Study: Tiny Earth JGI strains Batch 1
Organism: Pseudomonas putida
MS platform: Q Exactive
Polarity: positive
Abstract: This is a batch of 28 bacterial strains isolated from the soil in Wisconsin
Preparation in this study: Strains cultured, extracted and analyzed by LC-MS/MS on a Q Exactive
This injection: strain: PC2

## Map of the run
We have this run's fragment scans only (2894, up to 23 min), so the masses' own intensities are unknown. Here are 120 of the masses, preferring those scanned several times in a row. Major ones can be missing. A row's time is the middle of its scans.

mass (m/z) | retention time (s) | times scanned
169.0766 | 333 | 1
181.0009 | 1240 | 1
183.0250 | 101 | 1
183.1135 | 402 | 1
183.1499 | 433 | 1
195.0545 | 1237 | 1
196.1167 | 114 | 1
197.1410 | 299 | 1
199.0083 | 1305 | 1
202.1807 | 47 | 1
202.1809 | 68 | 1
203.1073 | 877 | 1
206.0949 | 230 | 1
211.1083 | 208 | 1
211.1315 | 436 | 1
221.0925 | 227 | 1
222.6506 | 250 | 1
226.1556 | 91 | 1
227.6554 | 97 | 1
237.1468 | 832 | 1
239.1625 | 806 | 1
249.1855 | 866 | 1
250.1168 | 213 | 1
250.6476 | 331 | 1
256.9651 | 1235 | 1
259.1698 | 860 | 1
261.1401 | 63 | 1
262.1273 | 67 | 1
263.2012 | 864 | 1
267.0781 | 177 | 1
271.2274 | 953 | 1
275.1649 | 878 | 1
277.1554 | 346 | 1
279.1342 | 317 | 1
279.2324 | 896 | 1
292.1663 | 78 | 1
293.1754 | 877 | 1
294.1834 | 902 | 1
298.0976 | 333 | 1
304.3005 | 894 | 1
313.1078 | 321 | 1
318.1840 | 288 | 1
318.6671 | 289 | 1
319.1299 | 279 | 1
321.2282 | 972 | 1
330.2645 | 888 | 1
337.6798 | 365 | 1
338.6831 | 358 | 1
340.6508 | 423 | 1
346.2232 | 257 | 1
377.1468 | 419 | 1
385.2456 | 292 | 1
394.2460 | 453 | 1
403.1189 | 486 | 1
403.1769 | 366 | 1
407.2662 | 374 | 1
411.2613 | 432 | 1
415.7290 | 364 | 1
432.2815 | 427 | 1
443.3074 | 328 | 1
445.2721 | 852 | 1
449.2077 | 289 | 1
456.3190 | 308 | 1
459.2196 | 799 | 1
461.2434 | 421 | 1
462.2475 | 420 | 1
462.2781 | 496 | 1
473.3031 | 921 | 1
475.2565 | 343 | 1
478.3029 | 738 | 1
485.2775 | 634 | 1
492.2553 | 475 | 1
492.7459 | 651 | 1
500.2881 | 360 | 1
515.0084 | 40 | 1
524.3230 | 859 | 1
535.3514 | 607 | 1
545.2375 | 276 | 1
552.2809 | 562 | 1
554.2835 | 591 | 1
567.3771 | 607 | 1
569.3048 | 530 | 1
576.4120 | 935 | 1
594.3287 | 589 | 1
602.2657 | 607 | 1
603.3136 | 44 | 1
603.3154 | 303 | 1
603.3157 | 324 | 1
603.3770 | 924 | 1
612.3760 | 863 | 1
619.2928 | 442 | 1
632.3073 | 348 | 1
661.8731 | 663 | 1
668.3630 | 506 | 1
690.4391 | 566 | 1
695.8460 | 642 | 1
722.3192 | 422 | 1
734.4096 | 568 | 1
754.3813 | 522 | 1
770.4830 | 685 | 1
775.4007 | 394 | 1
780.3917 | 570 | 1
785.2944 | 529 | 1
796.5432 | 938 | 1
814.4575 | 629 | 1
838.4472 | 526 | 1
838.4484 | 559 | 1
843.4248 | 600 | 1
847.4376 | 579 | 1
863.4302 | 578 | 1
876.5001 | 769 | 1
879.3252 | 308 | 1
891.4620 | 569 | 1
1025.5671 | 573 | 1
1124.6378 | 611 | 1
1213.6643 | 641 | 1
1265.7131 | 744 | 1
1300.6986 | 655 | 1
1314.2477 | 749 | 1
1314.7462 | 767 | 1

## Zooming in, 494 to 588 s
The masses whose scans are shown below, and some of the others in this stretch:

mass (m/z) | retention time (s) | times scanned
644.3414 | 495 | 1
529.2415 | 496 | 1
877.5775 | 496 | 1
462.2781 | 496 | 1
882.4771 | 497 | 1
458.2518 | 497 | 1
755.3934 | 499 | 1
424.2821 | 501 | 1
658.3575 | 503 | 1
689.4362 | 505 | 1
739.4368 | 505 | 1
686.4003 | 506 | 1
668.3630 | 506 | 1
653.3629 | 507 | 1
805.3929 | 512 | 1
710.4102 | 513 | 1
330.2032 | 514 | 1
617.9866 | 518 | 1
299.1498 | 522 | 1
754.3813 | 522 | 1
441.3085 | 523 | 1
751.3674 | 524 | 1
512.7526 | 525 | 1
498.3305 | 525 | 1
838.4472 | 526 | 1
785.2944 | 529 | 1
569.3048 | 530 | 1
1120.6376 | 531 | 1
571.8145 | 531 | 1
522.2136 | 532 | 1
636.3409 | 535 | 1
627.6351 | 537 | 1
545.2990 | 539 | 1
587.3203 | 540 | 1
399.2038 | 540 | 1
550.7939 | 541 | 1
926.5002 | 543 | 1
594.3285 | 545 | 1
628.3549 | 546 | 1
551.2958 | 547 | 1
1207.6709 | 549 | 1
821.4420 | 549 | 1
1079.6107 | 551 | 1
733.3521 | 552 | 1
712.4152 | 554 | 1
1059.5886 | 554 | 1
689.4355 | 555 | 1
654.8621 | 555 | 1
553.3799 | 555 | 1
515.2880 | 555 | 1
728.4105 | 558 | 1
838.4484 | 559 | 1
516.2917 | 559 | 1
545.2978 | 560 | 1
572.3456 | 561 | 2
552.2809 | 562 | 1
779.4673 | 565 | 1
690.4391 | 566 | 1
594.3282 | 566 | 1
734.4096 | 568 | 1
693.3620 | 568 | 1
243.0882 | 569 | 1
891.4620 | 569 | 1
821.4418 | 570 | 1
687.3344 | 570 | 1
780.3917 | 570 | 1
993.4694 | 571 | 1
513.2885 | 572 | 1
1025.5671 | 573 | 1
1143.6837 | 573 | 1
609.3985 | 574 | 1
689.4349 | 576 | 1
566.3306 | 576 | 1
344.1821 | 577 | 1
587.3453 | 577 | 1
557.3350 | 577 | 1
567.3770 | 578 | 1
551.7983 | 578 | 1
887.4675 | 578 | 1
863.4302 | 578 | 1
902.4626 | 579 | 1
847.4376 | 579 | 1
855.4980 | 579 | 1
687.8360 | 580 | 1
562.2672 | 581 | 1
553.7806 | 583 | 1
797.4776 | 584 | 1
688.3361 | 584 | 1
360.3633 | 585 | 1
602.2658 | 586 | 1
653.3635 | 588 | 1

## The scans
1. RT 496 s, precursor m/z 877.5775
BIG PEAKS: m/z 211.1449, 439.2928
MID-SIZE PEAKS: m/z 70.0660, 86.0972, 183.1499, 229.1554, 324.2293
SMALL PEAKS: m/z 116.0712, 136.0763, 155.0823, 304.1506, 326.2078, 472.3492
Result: The ion is C44H77N8O10+. Confidence 0.99.

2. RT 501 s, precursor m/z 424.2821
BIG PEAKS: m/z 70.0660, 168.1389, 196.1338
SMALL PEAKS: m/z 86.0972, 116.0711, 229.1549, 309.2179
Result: Peaks explained: 196.1338 C11H18NO2+, 70.0660 C4H8N+. Ion C22H38N3O5+, likely [M+H]+ of C22H37N3O5; structure open. Confidence 0.97.

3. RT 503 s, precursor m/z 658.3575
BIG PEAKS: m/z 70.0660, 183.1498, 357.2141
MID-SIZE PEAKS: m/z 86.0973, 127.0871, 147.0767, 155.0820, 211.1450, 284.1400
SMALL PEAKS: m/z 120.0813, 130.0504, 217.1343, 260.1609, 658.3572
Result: Ion C32H48N7O8+, likely [M+H]+ of C32H47N7O8; structure open. Confidence 0.99.

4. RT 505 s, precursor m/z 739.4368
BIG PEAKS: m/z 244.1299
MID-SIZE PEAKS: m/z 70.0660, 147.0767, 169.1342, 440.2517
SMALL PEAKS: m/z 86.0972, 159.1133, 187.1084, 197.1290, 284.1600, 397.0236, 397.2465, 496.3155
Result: Fragment formulas: 244.1299 C10H18N3O4+, 187.1084 C8H15N2O3+, 169.1342 C9H17N2O+, 147.0767 C5H11N2O3+, 86.0972 C5H12N+, 70.0660 C4H8N+. Ion C34H59N8O10+, likely [M+H]+ of C34H58N8O10; structure open. Confidence 0.89.

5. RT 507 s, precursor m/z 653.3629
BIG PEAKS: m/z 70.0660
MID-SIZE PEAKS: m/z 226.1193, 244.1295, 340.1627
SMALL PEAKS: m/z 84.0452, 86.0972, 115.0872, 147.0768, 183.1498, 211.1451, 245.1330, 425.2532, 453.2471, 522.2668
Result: Ion C29H49N8O9+, likely [M+H]+ of C29H48N8O9; structure open. Confidence 0.79.

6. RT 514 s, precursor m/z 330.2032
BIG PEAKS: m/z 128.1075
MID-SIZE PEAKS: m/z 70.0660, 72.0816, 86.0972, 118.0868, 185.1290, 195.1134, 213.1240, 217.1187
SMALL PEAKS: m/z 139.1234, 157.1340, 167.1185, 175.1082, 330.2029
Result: Assigned ions: 217.1187 C9H17N2O4+, 213.1240 C10H17N2O3+, 195.1134 C10H15N2O2+, 128.1075 C7H14NO+. The ion is C15H28N3O5+. Confidence 0.99.

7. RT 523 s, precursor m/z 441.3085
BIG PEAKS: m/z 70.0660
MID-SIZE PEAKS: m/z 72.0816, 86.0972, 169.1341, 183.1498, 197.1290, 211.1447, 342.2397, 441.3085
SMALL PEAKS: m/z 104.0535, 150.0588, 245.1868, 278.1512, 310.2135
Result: Assigned ions: 86.0972 C5H12N+, 70.0660 C4H8N+. Ion C22H41N4O5+, likely [M+H]+ of C22H40N4O5; structure open. Confidence 0.97.

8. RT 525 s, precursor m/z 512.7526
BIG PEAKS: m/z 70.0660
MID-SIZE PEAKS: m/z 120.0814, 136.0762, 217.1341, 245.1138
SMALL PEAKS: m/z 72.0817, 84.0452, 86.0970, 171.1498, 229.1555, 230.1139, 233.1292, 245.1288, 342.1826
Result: Fragments with one fitting formula: 171.1498 C9H19N2O+, 136.0762 C8H10NO+, 120.0814 C8H10N+.

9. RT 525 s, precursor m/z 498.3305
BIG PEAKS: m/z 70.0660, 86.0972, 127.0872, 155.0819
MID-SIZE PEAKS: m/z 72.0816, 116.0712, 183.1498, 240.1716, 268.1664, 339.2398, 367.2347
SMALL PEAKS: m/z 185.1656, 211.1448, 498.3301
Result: Fragments: 155.0819 C7H11N2O2+, 127.0872 C6H11N2O+, 86.0972 C5H12N+, 70.0660 C4H8N+. Ion C24H44N5O6+, likely [M+H]+ of C24H43N5O6; structure open. Confidence 0.99.

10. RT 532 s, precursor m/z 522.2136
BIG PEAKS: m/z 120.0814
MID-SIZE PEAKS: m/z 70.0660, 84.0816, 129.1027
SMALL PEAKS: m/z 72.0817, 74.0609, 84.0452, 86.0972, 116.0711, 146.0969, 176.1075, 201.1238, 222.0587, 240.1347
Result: Fragments with one fitting formula: 129.1027 C6H13N2O+, 120.0814 C8H10N+, 116.0711 C5H10NO2+, 86.0972 C5H12N+, 84.0816 C5H10N+.

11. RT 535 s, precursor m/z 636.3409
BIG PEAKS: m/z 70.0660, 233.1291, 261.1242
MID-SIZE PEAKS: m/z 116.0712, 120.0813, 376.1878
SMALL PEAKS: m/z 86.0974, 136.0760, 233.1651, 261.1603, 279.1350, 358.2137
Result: Assigned ions: 376.1878 C19H26N3O5+, 261.1242 C14H17N2O3+, 233.1291 C13H17N2O2+, 70.0660 C4H8N+. Ion C34H46N5O7+, likely [M+H]+ of C34H45N5O7; structure open. Confidence 1.00.
Ranked candidates for C34H45N5O7 [M+H]+:
CCC(C)C(NC(=O)C(N)Cc1ccccc1)C(=O)N1CCCC1C(=O)NC(Cc1ccc(O)cc1)C(=O)N1CCCC1C(=O)O (in silico) 7%
CC(C)CC(NC(=O)C(N)Cc1ccccc1)C(=O)N1CCCC1C(=O)NC(Cc1ccc(O)cc1)C(=O)N1CCCC1C(=O)O (in silico) 3%
none of these 90%

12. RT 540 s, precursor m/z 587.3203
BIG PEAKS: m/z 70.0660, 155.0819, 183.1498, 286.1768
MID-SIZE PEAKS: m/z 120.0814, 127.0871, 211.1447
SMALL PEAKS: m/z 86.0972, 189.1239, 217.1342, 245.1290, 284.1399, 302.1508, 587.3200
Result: Assigned product ions: 286.1768 C13H24N3O4+, 70.0660 C4H8N+. Ion C29H43N6O7+, likely [M+H]+ of C29H42N6O7; structure open. Confidence 0.99.
Ranked candidates for C29H42N6O7 [M+H]+:
CC(C)CC(NC(=O)C1CCCN1C(=O)C(Cc1ccccc1)NC(=O)C1CCCN1C(=O)CN)C(=O)NCC(=O)O (in silico) 18%
none of these 82%

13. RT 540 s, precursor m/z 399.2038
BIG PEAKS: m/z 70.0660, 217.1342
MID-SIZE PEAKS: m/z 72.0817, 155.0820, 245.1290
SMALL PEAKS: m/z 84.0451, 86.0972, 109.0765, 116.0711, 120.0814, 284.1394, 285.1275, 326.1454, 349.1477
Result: Ion C21H27N4O4+, likely [M+H]+ of C21H26N4O4; structure open. Confidence 0.95.

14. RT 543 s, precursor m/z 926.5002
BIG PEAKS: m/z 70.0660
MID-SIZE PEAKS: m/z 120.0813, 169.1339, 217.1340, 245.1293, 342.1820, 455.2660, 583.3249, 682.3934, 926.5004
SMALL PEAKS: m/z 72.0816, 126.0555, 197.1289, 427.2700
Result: Assigned product ions: 342.1820 C19H24N3O3+, 245.1293 C14H17N2O2+, 217.1340 C13H17N2O+, 169.1339 C9H17N2O+, 120.0813 C8H10N+, 70.0660 C4H8N+. Ion C45H68N9O12+, likely [M+H]+ of C45H67N9O12; structure open. Confidence 0.93.

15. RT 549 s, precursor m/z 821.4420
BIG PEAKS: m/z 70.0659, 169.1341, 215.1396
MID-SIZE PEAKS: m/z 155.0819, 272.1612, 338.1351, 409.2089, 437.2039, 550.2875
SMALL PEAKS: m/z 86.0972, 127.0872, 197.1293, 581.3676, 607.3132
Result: Ion C38H61N8O12+, likely [M+H]+ of C38H60N8O12; structure open. Confidence 0.95.
Ranked candidates for C38H60N8O12 [M+H]+:
CC(C)CC(NC(=O)C(NC(=O)C1CCCN1C(=O)C(CCC(=O)O)NC(=O)C1CCC(=O)N1)C(C)C)C(=O)NCC(=O)N1CCCC1C(=O)NC(C(=O)O)C(C)C (in silico) 19%
none of these 81%

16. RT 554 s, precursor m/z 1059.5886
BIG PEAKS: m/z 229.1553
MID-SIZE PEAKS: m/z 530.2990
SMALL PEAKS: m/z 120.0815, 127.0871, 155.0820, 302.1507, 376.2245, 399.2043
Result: The ion is C54H79N10O12+. Confidence 0.96.

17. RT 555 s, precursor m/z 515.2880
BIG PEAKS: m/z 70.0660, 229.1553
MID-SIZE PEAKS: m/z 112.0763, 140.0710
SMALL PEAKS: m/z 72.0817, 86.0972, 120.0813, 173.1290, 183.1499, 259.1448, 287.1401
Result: Ion C27H39N4O6+, likely [M+H]+ of C27H38N4O6; structure open. Confidence 0.93.

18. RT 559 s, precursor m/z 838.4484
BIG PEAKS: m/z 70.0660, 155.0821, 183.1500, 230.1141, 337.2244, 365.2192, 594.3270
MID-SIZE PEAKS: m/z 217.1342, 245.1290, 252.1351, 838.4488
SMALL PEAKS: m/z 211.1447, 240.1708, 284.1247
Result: [M+H]+ of C41H59N9O10; a weak lead is CCC(C)C(NC(=O)C1CCCN1C(=O)CNC(=O)C1CCCN1C(=O)C(Cc1ccccc1)NC(=O)C1CCCN1)C(=O)N1CCCC1C(=O)NC(CC(N)=O)C(=O)O or something close to it. Confidence 0.51.
Ranked candidates for C41H59N9O10 [M+H]+:
CCC(C)C(NC(=O)C1CCCN1C(=O)CNC(=O)C1CCCN1C(=O)C(Cc1ccccc1)NC(=O)C1CCCN1)C(=O)N1CCCC1C(=O)NC(CC(N)=O)C(=O)O 42%
CC(C)CC(NC(=O)C1CCCN1C(=O)CNC(=O)C1CCCN1C(=O)C(Cc1ccccc1)NC(=O)C1CCCN1)C(=O)N1CCCC1C(=O)NC(CC(N)=O)C(=O)O (in silico) 3%
none of these 55%

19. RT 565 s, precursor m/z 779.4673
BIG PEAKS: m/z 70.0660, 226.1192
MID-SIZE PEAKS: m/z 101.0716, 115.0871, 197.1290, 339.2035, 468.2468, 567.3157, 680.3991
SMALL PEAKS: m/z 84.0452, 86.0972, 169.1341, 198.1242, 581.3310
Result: Fragment formulas: 226.1192 C10H16N3O3+, 70.0660 C4H8N+. Ion C37H63N8O10+, likely [M+H]+ of C37H62N8O10; structure open. Confidence 0.95.

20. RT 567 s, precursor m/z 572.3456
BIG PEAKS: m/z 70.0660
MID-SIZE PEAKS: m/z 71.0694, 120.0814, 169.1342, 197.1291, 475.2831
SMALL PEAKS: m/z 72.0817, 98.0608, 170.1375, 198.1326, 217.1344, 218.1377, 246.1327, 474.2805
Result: Ion C30H46N5O6+, likely [M+H]+ of C30H45N5O6; structure open. Confidence 0.94.
Ranked candidates for C30H45N5O6 [M+H]+:
CC(C)CC(NC(=O)C(Cc1ccccc1)NC(=O)C1CCCN1C(=O)C1CCCN1C(=O)C(N)C(C)C)C(=O)O 60%
none of these 40%

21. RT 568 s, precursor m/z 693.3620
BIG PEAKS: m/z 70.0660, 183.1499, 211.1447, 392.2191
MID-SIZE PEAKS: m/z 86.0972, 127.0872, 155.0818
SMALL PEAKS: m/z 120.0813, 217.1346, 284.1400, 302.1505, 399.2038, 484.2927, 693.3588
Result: Ion C36H49N6O8+, likely [M+H]+ of C36H48N6O8; structure open. Confidence 0.94.

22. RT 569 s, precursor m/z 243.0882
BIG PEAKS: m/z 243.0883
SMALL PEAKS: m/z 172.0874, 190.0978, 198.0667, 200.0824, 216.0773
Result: Peaks explained: 216.0773 C11H10N3O2+, 172.0874 C10H10N3+. Putatively lumichrome (C12H10N4O2, [M+H]+): Cc1cc2nc3[nH]c(=O)[nH]c(=O)c3nc2cc1C

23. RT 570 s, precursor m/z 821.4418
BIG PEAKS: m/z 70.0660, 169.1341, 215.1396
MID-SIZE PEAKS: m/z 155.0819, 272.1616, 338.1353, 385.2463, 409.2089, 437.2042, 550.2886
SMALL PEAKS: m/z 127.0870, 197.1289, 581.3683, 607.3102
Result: Ion C38H61N8O12+, likely [M+H]+ of C38H60N8O12; structure open. Confidence 0.96. Class: Polypeptides.
Ranked candidates for C38H60N8O12 [M+H]+:
CC(C)CC(NC(=O)C(NC(=O)C1CCCN1C(=O)C(CCC(=O)O)NC(=O)C1CCC(=O)N1)C(C)C)C(=O)NCC(=O)N1CCCC1C(=O)NC(C(=O)O)C(C)C (in silico) 19%
none of these 81%

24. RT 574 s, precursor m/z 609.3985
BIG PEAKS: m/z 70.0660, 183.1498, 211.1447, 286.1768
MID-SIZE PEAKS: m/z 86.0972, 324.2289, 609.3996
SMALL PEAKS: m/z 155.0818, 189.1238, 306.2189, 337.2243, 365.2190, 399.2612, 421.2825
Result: Ion C30H53N6O7+, likely [M+H]+ of C30H52N6O7; structure open. Confidence 0.96.

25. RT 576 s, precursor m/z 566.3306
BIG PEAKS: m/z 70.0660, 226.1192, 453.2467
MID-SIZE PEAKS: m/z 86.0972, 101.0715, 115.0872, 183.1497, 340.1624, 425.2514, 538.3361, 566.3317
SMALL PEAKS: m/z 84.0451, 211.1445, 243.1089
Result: Assigned ions: 453.2467 C20H33N6O6+, 226.1192 C10H16N3O3+, 70.0660 C4H8N+. Ion C26H44N7O7+, likely [M+H]+ of C26H43N7O7; structure open. Confidence 0.99. Class: Carboxylic acids and derivatives.

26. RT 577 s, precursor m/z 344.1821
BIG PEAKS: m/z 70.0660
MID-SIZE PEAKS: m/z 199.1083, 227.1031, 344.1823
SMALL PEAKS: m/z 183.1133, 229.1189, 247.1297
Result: Assigned ions: 229.1189 C10H17N2O4+, 227.1031 C10H15N2O4+, 199.1083 C9H15N2O3+, 183.1133 C9H15N2O2+, 70.0660 C4H8N+. Ion C15H26N3O6+, likely [M+H]+ of C15H25N3O6; structure open. Confidence 1.00.
Ranked candidates for C15H25N3O6 [M+H]+:
Pro-Glu-Val, CC(C)C(NC(=O)C(CCC(=O)O)NC(=O)C1CCCN1)C(=O)O 59%
none of these 41%

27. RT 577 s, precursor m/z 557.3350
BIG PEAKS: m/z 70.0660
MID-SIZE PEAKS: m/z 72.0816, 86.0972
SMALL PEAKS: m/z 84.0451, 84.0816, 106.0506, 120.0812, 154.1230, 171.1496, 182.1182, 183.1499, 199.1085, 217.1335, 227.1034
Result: Ion C30H45N4O6+, likely [M+H]+ of C30H44N4O6; structure open. Confidence 0.93.

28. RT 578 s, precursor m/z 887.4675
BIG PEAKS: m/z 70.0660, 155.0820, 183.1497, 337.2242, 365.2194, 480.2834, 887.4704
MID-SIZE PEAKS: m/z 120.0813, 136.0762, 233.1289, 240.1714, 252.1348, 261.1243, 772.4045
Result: Assigned product ions: 183.1497 C10H19N2O+, 155.0820 C7H11N2O2+, 70.0660 C4H8N+. Ion C46H63N8O10+, likely [M+H]+ of C46H62N8O10; structure open. Confidence 0.95. Class: Carboxylic acids and derivatives.
Ranked candidates for C46H62N8O10 [M+H]+:
CCC(C)C(NC(=O)C1CCCN1C(=O)CNC(=O)C1CCCN1C(=O)C(Cc1ccccc1)NC(=O)C1CCCN1C(=O)C(N)Cc1ccc(O)cc1)C(=O)N1CCCC1C(=O)O 49%
CC(C)CC(NC(=O)C1CCCN1C(=O)CNC(=O)C1CCCN1C(=O)C(Cc1ccccc1)NC(=O)C1CCCN1C(=O)C(N)Cc1ccc(O)cc1)C(=O)N1CCCC1C(=O)O (in silico) 4%
none of these 47%

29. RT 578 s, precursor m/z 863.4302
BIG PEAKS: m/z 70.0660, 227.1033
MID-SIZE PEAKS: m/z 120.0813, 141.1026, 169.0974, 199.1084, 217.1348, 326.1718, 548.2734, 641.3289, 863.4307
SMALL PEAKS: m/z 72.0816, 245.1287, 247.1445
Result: Ion C43H59N8O11+, likely [M+H]+ of C43H58N8O11; structure open. Confidence 0.94.

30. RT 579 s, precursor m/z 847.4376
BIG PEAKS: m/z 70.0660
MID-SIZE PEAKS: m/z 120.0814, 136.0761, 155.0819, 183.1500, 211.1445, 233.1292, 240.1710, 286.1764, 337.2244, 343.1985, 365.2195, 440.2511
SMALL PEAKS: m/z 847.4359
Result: Assigned product ions: 183.1500 C10H19N2O+, 155.0819 C7H11N2O2+, 136.0761 C8H10NO+, 70.0660 C4H8N+. Ion C43H59N8O10+, likely [M+H]+ of C43H58N8O10; structure open. Confidence 0.96.

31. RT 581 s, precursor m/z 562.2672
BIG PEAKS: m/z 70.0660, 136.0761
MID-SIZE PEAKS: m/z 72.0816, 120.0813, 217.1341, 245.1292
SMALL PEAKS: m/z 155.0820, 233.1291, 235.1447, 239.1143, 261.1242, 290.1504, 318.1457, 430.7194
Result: Ion C30H36N5O6+, likely [M+H]+ of C30H35N5O6; structure open. Confidence 0.99.

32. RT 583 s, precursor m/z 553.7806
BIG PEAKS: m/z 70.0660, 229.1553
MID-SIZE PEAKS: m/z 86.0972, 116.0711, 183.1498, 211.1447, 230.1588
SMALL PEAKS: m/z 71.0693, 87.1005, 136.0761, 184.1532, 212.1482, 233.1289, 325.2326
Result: Fragments with one fitting formula: 136.0761 C8H10NO+, 116.0711 C5H10NO2+, 86.0972 C5H12N+.

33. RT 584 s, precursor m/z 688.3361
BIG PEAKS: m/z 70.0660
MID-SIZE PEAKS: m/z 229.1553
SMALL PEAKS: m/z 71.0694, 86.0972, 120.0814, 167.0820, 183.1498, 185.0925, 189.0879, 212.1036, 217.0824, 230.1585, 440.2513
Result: Fragments with one fitting formula: 167.0820 C8H11N2O2+, 120.0814 C8H10N+, 86.0972 C5H12N+.

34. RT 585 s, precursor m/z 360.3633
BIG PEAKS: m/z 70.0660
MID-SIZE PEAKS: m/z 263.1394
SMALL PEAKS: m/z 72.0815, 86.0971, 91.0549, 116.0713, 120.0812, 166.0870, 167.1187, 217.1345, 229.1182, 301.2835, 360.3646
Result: Best ion formula, uncertain: C25H46N+. Confidence 0.54.

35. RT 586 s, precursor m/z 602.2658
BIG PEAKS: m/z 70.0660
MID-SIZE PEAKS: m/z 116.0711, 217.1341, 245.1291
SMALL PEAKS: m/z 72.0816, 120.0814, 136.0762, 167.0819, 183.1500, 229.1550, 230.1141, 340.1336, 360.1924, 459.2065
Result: Ion C29H40N5O7S+, likely [M+H]+ of C29H39N5O7S; structure open. Confidence 0.97. Class: Polypeptides.
Ranked candidates for C29H39N5O7S [M+H]+:
CSCCC(NC(=O)C1CCC(=O)N1)C(=O)N1CCCC1C(=O)NC(Cc1ccccc1)C(=O)N1CCCC1C(=O)O (in silico) 21%
none of these 79%

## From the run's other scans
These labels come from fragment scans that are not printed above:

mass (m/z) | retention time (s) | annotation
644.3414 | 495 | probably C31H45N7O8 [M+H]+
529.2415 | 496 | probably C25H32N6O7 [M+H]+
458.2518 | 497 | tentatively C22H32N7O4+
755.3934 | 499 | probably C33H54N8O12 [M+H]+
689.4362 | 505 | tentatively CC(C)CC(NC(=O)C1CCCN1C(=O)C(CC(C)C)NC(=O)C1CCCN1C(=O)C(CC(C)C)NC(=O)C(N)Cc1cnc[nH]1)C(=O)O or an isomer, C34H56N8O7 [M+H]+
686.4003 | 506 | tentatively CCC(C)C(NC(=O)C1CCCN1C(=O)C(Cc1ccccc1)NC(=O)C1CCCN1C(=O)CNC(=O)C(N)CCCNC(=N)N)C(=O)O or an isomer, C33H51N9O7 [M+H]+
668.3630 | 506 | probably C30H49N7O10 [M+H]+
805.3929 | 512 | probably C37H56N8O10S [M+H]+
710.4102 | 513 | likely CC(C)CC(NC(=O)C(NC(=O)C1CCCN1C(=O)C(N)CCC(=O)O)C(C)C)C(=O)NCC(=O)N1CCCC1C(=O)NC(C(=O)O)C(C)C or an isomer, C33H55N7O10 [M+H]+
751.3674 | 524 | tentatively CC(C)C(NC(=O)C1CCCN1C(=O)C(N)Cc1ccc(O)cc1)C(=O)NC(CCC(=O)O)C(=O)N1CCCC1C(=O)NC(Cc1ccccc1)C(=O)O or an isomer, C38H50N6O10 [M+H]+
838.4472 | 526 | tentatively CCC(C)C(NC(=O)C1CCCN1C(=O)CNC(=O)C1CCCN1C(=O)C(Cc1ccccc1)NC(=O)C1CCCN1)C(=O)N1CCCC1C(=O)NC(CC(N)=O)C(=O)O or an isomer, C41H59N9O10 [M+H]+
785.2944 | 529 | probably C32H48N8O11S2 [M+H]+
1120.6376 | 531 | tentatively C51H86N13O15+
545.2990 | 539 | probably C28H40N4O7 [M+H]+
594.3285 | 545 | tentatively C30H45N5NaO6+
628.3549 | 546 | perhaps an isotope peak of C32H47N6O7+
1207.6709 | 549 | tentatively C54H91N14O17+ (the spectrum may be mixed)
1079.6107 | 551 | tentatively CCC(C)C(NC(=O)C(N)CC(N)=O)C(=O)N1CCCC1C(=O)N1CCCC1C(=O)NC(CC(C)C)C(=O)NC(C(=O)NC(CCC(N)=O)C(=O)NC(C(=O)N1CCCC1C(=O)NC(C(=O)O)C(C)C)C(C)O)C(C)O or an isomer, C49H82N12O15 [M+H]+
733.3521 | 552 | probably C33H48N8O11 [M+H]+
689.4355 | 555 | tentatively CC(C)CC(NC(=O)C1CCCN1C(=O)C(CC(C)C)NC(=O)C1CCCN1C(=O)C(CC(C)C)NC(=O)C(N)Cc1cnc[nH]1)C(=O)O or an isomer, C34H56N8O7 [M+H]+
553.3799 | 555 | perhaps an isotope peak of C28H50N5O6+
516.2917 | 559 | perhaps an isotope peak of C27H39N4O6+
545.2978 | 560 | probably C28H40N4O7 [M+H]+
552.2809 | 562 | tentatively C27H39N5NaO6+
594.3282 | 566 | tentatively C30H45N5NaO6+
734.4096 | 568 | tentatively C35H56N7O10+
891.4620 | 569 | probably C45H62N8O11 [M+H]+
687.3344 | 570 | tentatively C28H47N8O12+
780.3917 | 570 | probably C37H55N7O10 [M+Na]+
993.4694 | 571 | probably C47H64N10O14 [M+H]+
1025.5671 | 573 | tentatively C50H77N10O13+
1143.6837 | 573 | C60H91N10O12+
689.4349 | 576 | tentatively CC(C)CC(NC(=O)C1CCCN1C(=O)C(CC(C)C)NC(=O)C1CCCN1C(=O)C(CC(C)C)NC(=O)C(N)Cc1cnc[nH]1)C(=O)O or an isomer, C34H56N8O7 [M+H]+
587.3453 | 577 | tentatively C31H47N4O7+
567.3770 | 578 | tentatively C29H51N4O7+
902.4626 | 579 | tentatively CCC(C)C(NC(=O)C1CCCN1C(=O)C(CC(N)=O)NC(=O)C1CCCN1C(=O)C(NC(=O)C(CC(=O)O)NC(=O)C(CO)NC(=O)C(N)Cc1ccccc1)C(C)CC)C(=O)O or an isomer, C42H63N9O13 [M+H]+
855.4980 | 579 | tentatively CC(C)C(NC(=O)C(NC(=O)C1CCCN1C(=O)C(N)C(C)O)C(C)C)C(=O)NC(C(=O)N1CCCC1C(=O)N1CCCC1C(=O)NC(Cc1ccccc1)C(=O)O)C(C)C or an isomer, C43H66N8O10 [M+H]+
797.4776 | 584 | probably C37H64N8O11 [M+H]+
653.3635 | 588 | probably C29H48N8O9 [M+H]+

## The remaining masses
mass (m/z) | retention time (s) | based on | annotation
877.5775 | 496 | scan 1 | C44H77N8O10+
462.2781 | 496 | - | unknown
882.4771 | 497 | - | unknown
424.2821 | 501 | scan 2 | probably C22H37N3O5 [M+H]+
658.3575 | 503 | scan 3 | probably C32H47N7O8 [M+H]+
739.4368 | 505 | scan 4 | probably C34H58N8O10 [M+H]+
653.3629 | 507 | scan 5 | probably C29H48N8O9 [M+H]+
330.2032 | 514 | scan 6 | C15H28N3O5+
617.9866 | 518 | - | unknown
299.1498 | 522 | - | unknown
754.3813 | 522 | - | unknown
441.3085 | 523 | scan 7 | probably C22H40N4O5 [M+H]+
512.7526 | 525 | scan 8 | unknown
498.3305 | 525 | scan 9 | probably C24H43N5O6 [M+H]+
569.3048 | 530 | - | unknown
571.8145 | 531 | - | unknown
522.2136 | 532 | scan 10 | unknown
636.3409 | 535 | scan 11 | probably C34H45N5O7 [M+H]+
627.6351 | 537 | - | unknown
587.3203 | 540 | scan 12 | probably C29H42N6O7 [M+H]+
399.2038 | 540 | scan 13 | probably C21H26N4O4 [M+H]+
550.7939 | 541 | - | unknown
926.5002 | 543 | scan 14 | probably C45H67N9O12 [M+H]+
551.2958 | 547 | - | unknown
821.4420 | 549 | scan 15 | probably C38H60N8O12 [M+H]+
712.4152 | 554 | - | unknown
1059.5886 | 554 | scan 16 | C54H79N10O12+
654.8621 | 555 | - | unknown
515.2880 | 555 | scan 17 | probably C27H38N4O6 [M+H]+
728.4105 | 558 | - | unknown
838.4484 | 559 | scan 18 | tentatively CCC(C)C(NC(=O)C1CCCN1C(=O)CNC(=O)C1CCCN1C(=O)C(Cc1ccccc1)NC(=O)C1CCCN1)C(=O)N1CCCC1C(=O)NC(CC(N)=O)C(=O)O or an isomer, C41H59N9O10 [M+H]+
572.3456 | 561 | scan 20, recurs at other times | probably C30H45N5O6 [M+H]+ (perhaps background, or a peak's tail)
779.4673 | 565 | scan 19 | probably C37H62N8O10 [M+H]+
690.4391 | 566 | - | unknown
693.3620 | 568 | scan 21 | probably C36H48N6O8 [M+H]+
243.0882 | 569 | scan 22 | putatively lumichrome, C12H10N4O2 [M+H]+
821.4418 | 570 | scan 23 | probably C38H60N8O12 [M+H]+
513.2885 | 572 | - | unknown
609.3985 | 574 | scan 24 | probably C30H52N6O7 [M+H]+
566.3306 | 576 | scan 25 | probably C26H43N7O7 [M+H]+
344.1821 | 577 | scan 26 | probably C15H25N3O6 [M+H]+
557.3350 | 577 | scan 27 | probably C30H44N4O6 [M+H]+
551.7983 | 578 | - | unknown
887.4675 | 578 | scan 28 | probably C46H62N8O10 [M+H]+
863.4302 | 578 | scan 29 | probably C43H58N8O11 [M+H]+
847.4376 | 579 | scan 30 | probably C43H58N8O10 [M+H]+
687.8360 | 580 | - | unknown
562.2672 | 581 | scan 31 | probably C30H35N5O6 [M+H]+
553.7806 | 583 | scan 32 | unknown
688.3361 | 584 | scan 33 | unknown
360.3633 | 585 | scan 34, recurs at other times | tentatively C25H46N+ (perhaps background, or a peak's tail)
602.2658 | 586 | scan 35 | probably C29H39N5O7S [M+H]+